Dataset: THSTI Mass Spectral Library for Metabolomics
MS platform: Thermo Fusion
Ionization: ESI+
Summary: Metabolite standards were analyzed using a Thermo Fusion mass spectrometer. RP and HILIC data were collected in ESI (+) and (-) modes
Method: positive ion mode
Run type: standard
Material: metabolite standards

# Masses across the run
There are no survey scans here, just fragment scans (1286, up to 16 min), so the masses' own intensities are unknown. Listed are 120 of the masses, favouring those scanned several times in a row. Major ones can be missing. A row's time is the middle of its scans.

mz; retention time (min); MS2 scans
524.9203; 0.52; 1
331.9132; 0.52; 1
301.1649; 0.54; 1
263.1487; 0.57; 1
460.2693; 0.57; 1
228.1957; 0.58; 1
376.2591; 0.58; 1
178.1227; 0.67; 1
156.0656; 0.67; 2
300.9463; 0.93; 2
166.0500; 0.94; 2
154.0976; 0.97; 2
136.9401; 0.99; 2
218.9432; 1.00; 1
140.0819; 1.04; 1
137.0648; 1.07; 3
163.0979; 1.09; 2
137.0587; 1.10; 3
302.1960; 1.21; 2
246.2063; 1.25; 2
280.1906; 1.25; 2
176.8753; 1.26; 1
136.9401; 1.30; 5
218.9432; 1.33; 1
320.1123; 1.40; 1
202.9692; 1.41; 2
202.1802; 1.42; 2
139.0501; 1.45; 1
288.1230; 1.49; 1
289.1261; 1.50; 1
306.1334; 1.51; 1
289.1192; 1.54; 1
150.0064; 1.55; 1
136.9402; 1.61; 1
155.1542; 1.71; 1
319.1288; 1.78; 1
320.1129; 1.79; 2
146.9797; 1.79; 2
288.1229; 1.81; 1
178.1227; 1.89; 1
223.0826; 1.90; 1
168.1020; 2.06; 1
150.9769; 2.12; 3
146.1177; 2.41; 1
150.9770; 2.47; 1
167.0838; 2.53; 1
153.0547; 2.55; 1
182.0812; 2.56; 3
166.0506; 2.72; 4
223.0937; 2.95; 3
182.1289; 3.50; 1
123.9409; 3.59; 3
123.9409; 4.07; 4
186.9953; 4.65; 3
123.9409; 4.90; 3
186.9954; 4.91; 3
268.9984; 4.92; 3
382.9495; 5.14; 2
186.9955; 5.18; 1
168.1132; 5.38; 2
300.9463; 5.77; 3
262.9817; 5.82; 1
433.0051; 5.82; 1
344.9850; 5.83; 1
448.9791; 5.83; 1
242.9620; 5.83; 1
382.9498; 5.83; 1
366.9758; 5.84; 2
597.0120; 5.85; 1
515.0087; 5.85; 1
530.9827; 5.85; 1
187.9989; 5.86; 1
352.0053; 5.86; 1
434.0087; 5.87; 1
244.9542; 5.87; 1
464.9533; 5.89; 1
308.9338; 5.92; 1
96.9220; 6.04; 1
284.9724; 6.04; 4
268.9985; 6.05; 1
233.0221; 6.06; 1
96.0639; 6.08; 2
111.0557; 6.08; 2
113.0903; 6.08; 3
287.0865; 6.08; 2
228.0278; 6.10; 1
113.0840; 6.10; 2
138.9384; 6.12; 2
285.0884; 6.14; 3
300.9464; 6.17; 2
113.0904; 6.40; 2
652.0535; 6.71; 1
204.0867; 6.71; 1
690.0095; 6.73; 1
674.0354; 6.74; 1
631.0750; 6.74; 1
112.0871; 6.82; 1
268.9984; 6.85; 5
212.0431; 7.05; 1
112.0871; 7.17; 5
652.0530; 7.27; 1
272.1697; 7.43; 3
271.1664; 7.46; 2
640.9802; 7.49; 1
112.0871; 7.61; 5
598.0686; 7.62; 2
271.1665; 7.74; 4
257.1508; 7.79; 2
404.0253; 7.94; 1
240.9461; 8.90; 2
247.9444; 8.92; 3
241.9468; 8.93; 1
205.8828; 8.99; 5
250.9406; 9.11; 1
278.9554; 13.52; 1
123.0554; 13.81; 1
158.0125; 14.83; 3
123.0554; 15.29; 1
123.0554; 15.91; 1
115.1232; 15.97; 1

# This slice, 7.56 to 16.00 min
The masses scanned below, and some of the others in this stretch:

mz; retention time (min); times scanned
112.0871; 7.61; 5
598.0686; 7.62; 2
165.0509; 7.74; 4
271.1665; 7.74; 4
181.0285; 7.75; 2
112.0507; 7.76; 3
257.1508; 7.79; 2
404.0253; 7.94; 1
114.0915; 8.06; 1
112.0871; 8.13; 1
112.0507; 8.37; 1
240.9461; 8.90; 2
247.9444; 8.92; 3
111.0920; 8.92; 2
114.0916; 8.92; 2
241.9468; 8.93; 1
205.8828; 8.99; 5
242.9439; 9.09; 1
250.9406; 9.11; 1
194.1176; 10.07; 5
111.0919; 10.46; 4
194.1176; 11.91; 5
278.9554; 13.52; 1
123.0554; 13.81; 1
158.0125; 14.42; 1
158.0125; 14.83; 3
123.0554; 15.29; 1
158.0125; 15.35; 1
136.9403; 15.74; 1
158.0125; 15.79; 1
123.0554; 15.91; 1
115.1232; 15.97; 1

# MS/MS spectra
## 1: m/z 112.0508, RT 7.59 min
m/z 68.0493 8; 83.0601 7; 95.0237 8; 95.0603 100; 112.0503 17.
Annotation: Ion formula probably C4H6N3O+. Possibly formed in the source. Some main peaks are unassigned, so the spectrum may be mixed.

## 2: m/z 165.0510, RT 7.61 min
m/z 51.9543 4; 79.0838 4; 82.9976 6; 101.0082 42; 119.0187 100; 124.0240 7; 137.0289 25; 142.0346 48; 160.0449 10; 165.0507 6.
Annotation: Likely magnesium adduct ion: MgC6H9N2O2+.

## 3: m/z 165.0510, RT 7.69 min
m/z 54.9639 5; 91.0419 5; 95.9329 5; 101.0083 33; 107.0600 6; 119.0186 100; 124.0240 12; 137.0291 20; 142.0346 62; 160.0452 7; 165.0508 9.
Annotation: Likely magnesium adduct ion: MgC6H9N2O2+.

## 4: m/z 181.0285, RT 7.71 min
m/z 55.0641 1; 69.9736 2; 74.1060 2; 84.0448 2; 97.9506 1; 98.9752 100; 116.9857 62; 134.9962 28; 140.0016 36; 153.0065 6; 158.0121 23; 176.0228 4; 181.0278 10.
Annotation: Likely calcium adduct ion: CaC6H9N2O2+.

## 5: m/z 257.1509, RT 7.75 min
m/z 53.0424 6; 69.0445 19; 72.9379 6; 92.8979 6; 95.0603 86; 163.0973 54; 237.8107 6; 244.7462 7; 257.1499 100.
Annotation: C13H17N6+; most likely C13H16N6 as [M+H]+. No structure assigned.
Assigned peaks: m/z 257.1499 C13H17N6+ (precursor); m/z 163.0973 C8H11N4+ (loss of C5H6N2); m/z 95.0603 C5H7N2+ (loss of C8H10N4); m/z 69.0445 C3H5N2+ (loss of C10H12N4)

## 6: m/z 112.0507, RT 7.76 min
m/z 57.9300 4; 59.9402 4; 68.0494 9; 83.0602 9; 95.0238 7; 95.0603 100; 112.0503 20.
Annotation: Ion formula probably C4H6N3O+. This spectrum alone may not be enough to confirm it. Some main peaks are unassigned, so the spectrum may be mixed.

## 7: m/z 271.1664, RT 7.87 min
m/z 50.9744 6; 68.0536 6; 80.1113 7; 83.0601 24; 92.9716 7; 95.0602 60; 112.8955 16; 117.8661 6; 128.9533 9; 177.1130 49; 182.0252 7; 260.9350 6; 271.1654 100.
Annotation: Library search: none. Tentative formulas, best first: C14H19N6+ 0.19. Fragments with one fitting formula: 95.0602 C5H7N2+, 83.0601 C4H7N2+.

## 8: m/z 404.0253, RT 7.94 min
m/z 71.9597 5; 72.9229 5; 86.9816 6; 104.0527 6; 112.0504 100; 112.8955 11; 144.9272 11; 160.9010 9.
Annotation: [M+H]+ of C9H15N3O11P2; best candidate, uncertain: Cytidine 5'-diphosphate, N=c1ccn(C2OC(COP(=O)(O)OP(=O)(O)O)C(O)C2O)c(O)n1.
Assigned peaks: m/z 112.0504 C4H6N3O+
Ranked candidates for C9H15N3O11P2 [M+H]+: Cytidine 5'-diphosphate, N=c1ccn(C2OC(COP(=O)(O)OP(=O)(O)O)C(O)C2O)c(O)n1, p=61%; Nc1ccn(C2OC(C(O)P(=O)(O)O)C(OP(=O)(O)O)C2O)c(=O)n1, p=4%; none of these, p=35%

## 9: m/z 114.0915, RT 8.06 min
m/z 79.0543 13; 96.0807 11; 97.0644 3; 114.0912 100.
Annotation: Tentatively Caprolactam, OC1=NCCCCC1 or a related isomer (C6H11NO, [M+H]+).
Assigned peaks: m/z 114.0912 C6H12NO+ (precursor); m/z 97.0644 C6H9O+ (loss of NH3); m/z 96.0807 C6H10N+ (loss of H2O); m/z 79.0543 C6H7+ (loss of H2O + NH3)
Ranked candidates for C6H11NO [M+H]+: Caprolactam, OC1=NCCCCC1, p=34%; Cyclohexanone oxime, ON=C1CCCCC1, p=4%; none of these, p=62%

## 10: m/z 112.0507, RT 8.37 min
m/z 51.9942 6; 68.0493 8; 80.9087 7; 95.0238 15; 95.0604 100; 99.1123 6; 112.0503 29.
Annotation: Ion formula C4H6N3O+; adduct and structure open. Some main peaks are unassigned, so the spectrum may be mixed.

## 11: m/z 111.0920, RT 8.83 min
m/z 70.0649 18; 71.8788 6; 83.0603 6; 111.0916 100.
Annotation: Ion formula C6H11N2+; adduct and structure open.
Assigned peaks: m/z 111.0916 C6H11N2+ (precursor); m/z 83.0603 C4H7N2+ (loss of C2H4); m/z 70.0649 C4H8N+ (loss of C2H3N)

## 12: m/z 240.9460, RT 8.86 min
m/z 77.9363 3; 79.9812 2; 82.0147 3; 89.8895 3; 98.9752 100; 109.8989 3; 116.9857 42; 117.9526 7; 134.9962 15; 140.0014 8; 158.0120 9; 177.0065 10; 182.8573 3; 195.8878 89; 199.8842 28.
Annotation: Reads as inorganic or metal-containing ion.

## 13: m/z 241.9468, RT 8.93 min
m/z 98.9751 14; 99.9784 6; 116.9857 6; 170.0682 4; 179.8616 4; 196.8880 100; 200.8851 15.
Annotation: Reads as inorganic or metal-containing ion.

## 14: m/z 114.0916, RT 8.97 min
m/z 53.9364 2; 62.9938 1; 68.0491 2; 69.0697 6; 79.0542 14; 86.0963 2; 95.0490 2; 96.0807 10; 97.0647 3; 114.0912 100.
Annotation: Caprolactam, C6H11NO, [M+H]+, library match (level 2). SMILES O=C1CCCCCN1 Alternative with the same formula: Cyclohexanone oxime (ON=C1CCCCC1). Compound class: Organoheterocyclic compounds > Lactams.
Assigned peaks: m/z 114.0912 C6H12NO+ (precursor); m/z 97.0647 C6H9O+ (loss of NH3); m/z 96.0807 C6H10N+ (loss of H2O); m/z 86.0963 C5H12N+ (loss of CO); m/z 79.0542 C6H7+ (loss of H2O + NH3); m/z 69.0697 C5H9+ (loss of CH3NO); m/z 68.0491 C4H6N+ (loss of C2H6O)

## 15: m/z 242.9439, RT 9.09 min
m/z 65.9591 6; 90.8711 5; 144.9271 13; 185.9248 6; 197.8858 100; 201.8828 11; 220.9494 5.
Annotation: Reads as inorganic or metal-containing ion.

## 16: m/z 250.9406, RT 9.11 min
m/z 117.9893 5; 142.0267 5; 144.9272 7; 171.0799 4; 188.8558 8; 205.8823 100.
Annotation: Reads as inorganic or metal-containing ion.

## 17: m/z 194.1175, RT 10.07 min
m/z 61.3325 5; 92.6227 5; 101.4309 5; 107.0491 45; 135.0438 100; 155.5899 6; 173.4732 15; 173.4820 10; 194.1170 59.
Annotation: Ion formula C11H16NO2+; adduct and structure open.
Assigned peaks: m/z 194.1170 C11H16NO2+ (precursor); m/z 135.0438 C8H7O2+ (loss of C3H9N); m/z 107.0491 C7H7O+ (loss of C4H9NO)

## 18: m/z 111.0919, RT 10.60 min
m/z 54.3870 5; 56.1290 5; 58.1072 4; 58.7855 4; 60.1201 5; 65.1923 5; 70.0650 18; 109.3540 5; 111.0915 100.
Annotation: Ion formula C6H11N2+; adduct and structure open. This scan alone may not settle the call.

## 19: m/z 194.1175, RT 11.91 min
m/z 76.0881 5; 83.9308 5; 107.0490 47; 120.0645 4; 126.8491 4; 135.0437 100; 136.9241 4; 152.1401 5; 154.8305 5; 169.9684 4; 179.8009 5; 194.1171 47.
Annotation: Ion formula C11H16NO2+; adduct and structure open. This scan alone may not settle the call.
Assigned peaks: m/z 194.1171 C11H16NO2+ (precursor); m/z 135.0437 C8H7O2+ (loss of C3H9N); m/z 107.0490 C7H7O+ (loss of C4H9NO)

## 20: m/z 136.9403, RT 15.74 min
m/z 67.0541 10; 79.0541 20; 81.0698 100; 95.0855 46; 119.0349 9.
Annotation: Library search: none. No formula scored well.

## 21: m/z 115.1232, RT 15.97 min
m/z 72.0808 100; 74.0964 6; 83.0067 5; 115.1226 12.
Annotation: C6H15N2+; most likely C6H14N2 as [M+H]+. No structure assigned.
Assigned peaks: m/z 115.1226 C6H15N2+ (precursor); m/z 74.0964 C4H12N+ (loss of C2H3N); m/z 72.0808 C4H10N+ (loss of C2H5N)

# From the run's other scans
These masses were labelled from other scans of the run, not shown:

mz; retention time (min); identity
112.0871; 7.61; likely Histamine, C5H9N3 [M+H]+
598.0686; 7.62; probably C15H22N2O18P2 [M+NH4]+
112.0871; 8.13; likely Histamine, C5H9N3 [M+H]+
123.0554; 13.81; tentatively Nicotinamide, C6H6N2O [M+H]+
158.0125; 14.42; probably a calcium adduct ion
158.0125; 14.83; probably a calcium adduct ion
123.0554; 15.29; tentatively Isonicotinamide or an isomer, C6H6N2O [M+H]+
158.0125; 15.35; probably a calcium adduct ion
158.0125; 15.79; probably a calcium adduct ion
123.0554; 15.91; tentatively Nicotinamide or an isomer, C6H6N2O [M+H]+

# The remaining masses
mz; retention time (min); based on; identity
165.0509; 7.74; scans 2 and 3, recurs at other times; probably a magnesium adduct ion (perhaps background, or a peak's tail)
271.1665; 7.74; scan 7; unknown
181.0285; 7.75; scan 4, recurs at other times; probably a calcium adduct ion (perhaps background, or a peak's tail)
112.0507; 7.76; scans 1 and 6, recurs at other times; tentatively C4H6N3O+ (the spectrum may be mixed) (perhaps background, or a peak's tail)
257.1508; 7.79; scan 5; probably C13H16N6 [M+H]+
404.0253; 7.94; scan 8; tentatively Cytidine 5'-diphosphate, C9H15N3O11P2 [M+H]+
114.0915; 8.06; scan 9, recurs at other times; tentatively Caprolactam or an isomer, C6H11NO [M+H]+, usually a lab contaminant (perhaps background, or a peak's tail)
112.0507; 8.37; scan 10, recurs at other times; probably C4H6N3O+ (the spectrum may be mixed) (perhaps background, or a peak's tail)
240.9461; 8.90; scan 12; probably an inorganic or metal-containing ion
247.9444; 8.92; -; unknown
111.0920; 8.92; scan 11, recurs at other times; C6H11N2+ (perhaps background, or a peak's tail)
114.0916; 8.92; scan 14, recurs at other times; putatively Caprolactam or an isomer, C6H11NO [M+H]+, usually a lab contaminant (perhaps background, or a peak's tail)
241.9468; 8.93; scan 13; probably an inorganic or metal-containing ion
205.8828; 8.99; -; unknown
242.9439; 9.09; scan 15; probably an inorganic or metal-containing ion
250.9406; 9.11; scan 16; probably an inorganic or metal-containing ion
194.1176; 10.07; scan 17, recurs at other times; C11H16NO2+ (perhaps background, or a peak's tail)
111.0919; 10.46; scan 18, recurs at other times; probably C6H11N2+ (perhaps background, or a peak's tail)
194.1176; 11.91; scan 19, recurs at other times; probably C11H16NO2+ (perhaps background, or a peak's tail)
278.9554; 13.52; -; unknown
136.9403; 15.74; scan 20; unknown
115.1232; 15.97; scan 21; probably C6H14N2 [M+H]+